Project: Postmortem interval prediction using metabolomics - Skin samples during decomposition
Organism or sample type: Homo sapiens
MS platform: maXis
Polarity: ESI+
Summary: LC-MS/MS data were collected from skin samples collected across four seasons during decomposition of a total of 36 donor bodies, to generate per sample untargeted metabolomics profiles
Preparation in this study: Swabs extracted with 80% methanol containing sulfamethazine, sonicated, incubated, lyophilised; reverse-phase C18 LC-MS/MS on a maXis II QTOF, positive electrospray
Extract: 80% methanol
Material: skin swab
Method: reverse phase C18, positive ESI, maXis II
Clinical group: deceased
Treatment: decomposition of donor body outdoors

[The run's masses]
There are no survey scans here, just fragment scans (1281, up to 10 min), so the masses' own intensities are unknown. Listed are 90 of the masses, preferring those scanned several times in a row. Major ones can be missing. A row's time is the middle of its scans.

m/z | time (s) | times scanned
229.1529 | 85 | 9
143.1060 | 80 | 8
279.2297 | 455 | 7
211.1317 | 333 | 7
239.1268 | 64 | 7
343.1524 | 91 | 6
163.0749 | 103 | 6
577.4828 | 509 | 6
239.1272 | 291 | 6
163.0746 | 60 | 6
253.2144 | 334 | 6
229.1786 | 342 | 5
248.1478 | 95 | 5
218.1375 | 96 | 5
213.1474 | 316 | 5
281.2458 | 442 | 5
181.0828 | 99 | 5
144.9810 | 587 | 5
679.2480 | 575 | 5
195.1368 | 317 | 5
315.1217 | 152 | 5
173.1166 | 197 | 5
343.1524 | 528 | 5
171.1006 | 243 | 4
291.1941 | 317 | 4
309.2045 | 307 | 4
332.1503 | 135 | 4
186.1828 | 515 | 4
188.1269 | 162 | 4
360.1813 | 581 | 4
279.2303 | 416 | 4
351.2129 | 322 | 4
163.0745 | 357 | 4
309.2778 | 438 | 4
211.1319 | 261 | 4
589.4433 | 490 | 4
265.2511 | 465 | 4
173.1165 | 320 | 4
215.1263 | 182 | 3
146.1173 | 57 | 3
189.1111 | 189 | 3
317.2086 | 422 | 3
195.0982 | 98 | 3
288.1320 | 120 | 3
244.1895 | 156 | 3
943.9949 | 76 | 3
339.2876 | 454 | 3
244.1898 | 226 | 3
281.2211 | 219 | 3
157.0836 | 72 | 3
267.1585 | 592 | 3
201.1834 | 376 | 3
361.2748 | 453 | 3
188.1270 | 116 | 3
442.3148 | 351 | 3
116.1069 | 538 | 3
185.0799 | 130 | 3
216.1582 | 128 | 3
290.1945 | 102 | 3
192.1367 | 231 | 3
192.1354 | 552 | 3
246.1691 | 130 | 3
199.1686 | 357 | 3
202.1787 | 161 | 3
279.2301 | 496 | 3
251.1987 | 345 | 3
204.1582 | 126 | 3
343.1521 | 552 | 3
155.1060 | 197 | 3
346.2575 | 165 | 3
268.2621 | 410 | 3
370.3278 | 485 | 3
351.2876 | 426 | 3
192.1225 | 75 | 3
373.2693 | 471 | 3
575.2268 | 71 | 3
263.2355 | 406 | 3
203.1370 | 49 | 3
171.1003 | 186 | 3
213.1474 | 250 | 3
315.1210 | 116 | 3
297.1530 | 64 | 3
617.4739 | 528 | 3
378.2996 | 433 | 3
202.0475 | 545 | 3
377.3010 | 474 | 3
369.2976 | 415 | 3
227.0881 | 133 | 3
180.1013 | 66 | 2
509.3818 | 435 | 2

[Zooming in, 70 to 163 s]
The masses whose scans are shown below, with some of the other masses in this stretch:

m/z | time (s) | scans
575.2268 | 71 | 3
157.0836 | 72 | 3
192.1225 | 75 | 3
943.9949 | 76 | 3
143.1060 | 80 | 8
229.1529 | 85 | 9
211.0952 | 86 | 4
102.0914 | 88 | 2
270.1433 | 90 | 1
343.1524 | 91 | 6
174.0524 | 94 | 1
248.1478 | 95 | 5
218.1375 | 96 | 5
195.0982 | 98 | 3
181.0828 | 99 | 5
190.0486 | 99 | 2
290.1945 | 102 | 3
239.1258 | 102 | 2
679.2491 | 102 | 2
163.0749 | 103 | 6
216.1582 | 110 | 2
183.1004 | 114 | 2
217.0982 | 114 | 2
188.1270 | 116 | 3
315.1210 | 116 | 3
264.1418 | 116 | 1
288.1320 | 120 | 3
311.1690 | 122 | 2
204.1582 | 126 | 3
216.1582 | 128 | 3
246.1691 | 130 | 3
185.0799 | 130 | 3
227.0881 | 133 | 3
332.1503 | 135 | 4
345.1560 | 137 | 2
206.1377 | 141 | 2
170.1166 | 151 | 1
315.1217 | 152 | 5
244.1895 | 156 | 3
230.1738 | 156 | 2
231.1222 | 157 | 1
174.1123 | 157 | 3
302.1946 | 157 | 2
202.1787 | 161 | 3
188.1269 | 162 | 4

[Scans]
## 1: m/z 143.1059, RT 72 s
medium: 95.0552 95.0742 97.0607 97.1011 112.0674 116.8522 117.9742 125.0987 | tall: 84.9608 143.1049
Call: Mass differences fit CH2O2 to 97.1011. Low-mass fragments fit 97.1011 C7H13+.

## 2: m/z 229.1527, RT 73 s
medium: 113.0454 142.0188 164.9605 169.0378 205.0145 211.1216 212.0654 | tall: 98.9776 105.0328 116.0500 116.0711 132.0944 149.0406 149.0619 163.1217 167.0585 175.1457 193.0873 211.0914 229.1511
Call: Low-mass fragments fit 116.0711 C5H10NO2+.

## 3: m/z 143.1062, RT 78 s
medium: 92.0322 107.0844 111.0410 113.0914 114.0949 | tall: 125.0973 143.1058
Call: C8H15O2+; most likely C8H14O2 as [M+H]+. No structure assigned. A better scan would help confirm this. Confidence 0.88.
Possible structures for C8H14O2 [M+H]+ (probability): 28% gamma-Octanolactone, CCCCC1CCC(=O)O1; 72% other
Peaks: 107.0844 C8H11+ (2 H2O lost); 125.0973 C8H13O+ (H2O lost); 143.1058 C8H15O2+ precursor

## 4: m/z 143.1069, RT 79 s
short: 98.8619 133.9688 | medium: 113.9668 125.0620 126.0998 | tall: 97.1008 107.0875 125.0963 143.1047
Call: Mass differences fit H2O to 125.0963, CH2O2 to 97.1008. Low-mass fragments fit 97.1008 C7H13+.

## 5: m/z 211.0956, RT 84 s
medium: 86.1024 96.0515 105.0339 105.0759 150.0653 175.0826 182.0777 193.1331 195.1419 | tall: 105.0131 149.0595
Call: [M+H]+ of C11H14O4, probably 2-(2-Hydroxyethoxy)ethyl benzoate, O=C(OCCOCCO)c1ccccc1. A better scan would help confirm this. Confidence 0.74.
Possible structures for C11H14O4 [M+H]+ (probability): 74% 2-(2-Hydroxyethoxy)ethyl benzoate, O=C(OCCOCCO)c1ccccc1; 26% other
Peaks: 105.0339 C7H5O+ benzoyl; 149.0595 C9H9O2+ (C2H6O2 lost)

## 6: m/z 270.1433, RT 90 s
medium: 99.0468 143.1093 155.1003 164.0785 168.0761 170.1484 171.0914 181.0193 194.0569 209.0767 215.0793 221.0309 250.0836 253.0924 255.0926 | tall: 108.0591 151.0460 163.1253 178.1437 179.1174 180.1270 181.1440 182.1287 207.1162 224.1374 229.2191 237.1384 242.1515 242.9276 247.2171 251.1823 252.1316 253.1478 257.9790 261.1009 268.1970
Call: Mass differences fit H2O to 252.1316, CH2O2 to 224.1374.

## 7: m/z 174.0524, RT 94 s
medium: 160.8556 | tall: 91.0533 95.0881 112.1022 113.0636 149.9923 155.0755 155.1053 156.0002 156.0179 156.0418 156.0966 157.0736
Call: Ion formula probably C10H8NO2+. A better scan would help confirm this.

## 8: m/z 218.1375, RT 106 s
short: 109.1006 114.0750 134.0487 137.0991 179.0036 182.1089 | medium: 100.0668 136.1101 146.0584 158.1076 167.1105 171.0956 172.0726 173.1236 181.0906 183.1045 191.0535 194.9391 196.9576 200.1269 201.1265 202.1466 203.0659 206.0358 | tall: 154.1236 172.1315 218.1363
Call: Composition C10H20NO4+; not identified further. Confidence 0.99.
Peaks: 109.1006 C8H13+; 154.1236 C9H16NO+ (CH2O2 + H2O lost); 172.1315 C9H18NO2+ (CH2O2 lost); 200.1269 C10H18NO3+ (H2O lost); 218.1363 C10H20NO4+ precursor

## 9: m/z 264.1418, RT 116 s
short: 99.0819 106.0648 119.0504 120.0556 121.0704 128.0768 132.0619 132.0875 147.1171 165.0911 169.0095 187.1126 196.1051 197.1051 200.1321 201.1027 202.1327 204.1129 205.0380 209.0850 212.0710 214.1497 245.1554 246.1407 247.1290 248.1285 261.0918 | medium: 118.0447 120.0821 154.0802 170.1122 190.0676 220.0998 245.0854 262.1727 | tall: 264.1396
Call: Formula candidates: C15H22NOS+ 0.39.

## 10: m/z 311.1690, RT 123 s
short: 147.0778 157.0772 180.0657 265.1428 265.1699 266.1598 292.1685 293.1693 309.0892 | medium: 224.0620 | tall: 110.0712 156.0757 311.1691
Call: C14H23N4O4+; most likely C14H22N4O4 as [M+H]+. No structure assigned. Confidence 0.94.
Possible structures for C14H22N4O4 [M+H]+ (probability): 5% CC(C)CCNC(=O)CC(=O)NC(Cc1cnc[nH]1)C(=O)O (in silico); 5% CCCCCNC(=O)CC(=O)NC(Cc1cnc[nH]1)C(=O)O (in silico); 90% other
Peaks: 110.0712 C5H8N3+; 147.0778 C5H11N2O3+; 156.0757 C6H10N3O2+; 180.0657 C9H10NO3+; 311.1691 C14H23N4O4+ precursor

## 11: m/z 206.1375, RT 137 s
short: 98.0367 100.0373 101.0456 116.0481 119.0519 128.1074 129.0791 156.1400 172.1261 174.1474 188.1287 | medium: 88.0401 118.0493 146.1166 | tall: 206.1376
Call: Composition C9H20NO4+; not identified further. Confidence 0.99.
Peaks: 88.0401 C3H6NO2+; 118.0493 C4H8NO3+ (C5H12O lost); 128.1074 C7H14NO+ (C2H6O3 lost); 146.1166 C7H16NO2+ (C2H4O2 lost); 188.1287 C9H18NO3+ (H2O lost); 206.1376 C9H20NO4+ precursor

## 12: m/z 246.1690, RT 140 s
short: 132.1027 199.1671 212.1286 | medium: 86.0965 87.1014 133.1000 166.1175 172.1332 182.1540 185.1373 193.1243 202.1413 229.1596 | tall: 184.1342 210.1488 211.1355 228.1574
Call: Composition C12H24NO4+; not identified further. Confidence 0.97.
Peaks: 86.0965 C5H12N+; 132.1027 C6H14NO2+; 133.1000 C10H13+; 172.1332 C9H18NO2+ (C3H6O2 lost); 182.1540 C11H20NO+ (CH2O2 + H2O lost); 184.1342 C10H18NO2+ (C2H6O2 lost); 193.1243 C12H17O2+ (2 H2O + NH3 lost); 210.1488 C12H20NO2+ (2 H2O lost); 212.1286 C11H18NO3+; 228.1574 C12H22NO3+ (H2O lost)

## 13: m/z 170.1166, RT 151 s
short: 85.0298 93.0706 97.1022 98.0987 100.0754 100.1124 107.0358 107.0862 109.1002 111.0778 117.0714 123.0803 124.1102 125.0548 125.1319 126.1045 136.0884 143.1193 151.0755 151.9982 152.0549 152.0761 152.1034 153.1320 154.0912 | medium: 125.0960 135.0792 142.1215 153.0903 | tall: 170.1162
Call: Composition C9H16NO2+; not identified further. Confidence 1.00.
Peaks: 85.0298 C4H5O2+ (C5H11N lost); 93.0706 C7H9+ (C2H7NO2 lost); 97.1022 C7H13+ (C2H3NO2 lost); 100.0754 C5H10NO+ (C4H6O lost); 100.1124 C6H14N+ (C3H2O2 lost); 107.0862 C8H11+ (CH5NO2 lost); 109.1002 C8H13+ (CH3NO2 lost); 117.0714 C9H9+ (2 H2O + NH3 lost); 123.0803 C8H11O+ (CH5NO lost); 125.0960 C8H13O+ (CH3NO lost); 135.0792 C9H11O+ (H2O + NH3 lost); 142.1215 C8H16NO+ (CO lost); 153.0903 C9H13O2+ (NH3 lost); 170.1162 C9H16NO2+ precursor

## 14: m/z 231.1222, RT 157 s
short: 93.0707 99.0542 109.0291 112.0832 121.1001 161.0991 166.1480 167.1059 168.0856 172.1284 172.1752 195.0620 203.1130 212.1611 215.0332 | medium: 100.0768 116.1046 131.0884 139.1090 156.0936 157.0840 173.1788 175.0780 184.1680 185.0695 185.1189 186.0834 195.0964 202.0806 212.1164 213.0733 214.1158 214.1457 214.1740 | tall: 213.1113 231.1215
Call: Ion formula probably C11H19O5+.

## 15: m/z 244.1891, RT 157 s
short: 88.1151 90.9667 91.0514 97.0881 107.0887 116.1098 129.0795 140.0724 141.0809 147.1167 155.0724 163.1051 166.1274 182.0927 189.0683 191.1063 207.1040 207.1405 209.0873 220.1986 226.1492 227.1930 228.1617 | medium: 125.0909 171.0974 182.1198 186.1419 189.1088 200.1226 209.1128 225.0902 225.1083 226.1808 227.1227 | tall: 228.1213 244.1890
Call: Mass differences fit H2O to 226.1808.

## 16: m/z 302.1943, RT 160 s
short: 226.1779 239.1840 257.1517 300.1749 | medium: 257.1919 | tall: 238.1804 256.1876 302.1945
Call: Ion formula probably C15H28NO5+. A better scan would help confirm this.

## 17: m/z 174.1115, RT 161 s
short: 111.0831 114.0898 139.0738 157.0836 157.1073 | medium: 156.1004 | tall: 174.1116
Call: C8H16NO3+; most likely C8H15NO3 as [M+H]+. No structure assigned. Confidence 0.94.
Peaks: 114.0898 C6H12NO+ (C2H4O2 lost); 139.0738 C8H11O2+ (H2O + NH3 lost); 156.1004 C8H14NO2+ (H2O lost); 174.1116 C8H16NO3+ precursor

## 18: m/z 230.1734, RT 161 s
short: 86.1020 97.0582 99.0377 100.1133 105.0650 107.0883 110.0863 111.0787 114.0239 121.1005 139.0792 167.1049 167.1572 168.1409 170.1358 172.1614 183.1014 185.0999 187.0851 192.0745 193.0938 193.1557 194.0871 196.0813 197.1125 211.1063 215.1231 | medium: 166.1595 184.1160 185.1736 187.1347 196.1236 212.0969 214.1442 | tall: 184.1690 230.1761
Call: C12H24NO3+; most likely C12H23NO3 as [M+H]+. No structure assigned. Confidence 0.75.
Peaks: 100.1133 C6H14N+; 121.1005 C9H13+; 166.1595 C11H20N+ (CH2O2 + H2O lost); 167.1049 C10H15O2+; 184.1690 C11H22NO+ (CH2O2 lost); 187.1347 C10H19O3+ (C2H5N lost); 214.1442 C11H20NO3+ (CH4 lost); 230.1761 C12H24NO3+ precursor

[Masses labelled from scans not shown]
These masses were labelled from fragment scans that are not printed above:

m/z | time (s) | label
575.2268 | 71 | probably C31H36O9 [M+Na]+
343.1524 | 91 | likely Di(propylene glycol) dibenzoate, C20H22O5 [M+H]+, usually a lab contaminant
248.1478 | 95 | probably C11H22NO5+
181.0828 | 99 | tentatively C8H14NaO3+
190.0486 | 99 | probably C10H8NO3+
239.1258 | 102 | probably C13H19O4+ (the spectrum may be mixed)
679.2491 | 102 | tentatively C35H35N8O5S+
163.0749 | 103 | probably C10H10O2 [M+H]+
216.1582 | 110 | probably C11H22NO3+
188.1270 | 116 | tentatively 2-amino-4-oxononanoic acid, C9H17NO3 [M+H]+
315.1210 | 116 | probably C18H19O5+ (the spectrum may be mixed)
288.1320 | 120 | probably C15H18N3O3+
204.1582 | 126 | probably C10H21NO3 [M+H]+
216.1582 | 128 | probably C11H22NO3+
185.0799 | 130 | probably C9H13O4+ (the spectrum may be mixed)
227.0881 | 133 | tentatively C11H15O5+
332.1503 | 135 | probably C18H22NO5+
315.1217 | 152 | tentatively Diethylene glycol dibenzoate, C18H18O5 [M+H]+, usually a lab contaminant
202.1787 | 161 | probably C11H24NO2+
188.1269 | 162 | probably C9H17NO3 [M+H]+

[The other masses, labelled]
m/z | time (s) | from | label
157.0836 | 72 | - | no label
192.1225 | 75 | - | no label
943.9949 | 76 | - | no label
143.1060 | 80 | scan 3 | probably C8H14O2 [M+H]+
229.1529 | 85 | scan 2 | no label
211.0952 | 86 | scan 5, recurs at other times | likely 2-(2-Hydroxyethoxy)ethyl benzoate, C11H14O4 [M+H]+, usually a lab contaminant (perhaps background, or a peak's tail)
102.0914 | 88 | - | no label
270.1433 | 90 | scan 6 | no label
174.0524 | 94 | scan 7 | tentatively C10H8NO2+
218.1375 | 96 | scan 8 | C10H20NO4+
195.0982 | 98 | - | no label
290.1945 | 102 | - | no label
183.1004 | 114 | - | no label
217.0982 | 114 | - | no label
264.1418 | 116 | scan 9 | no label
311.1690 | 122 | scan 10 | probably C14H22N4O4 [M+H]+
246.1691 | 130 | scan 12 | C12H24NO4+
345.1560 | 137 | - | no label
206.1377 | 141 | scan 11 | C9H20NO4+
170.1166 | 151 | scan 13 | C9H16NO2+
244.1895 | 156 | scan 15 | no label
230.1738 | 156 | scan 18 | probably C12H23NO3 [M+H]+
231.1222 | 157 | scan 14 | tentatively C11H19O5+
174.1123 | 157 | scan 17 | probably C8H15NO3 [M+H]+
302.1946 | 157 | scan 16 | tentatively C15H28NO5+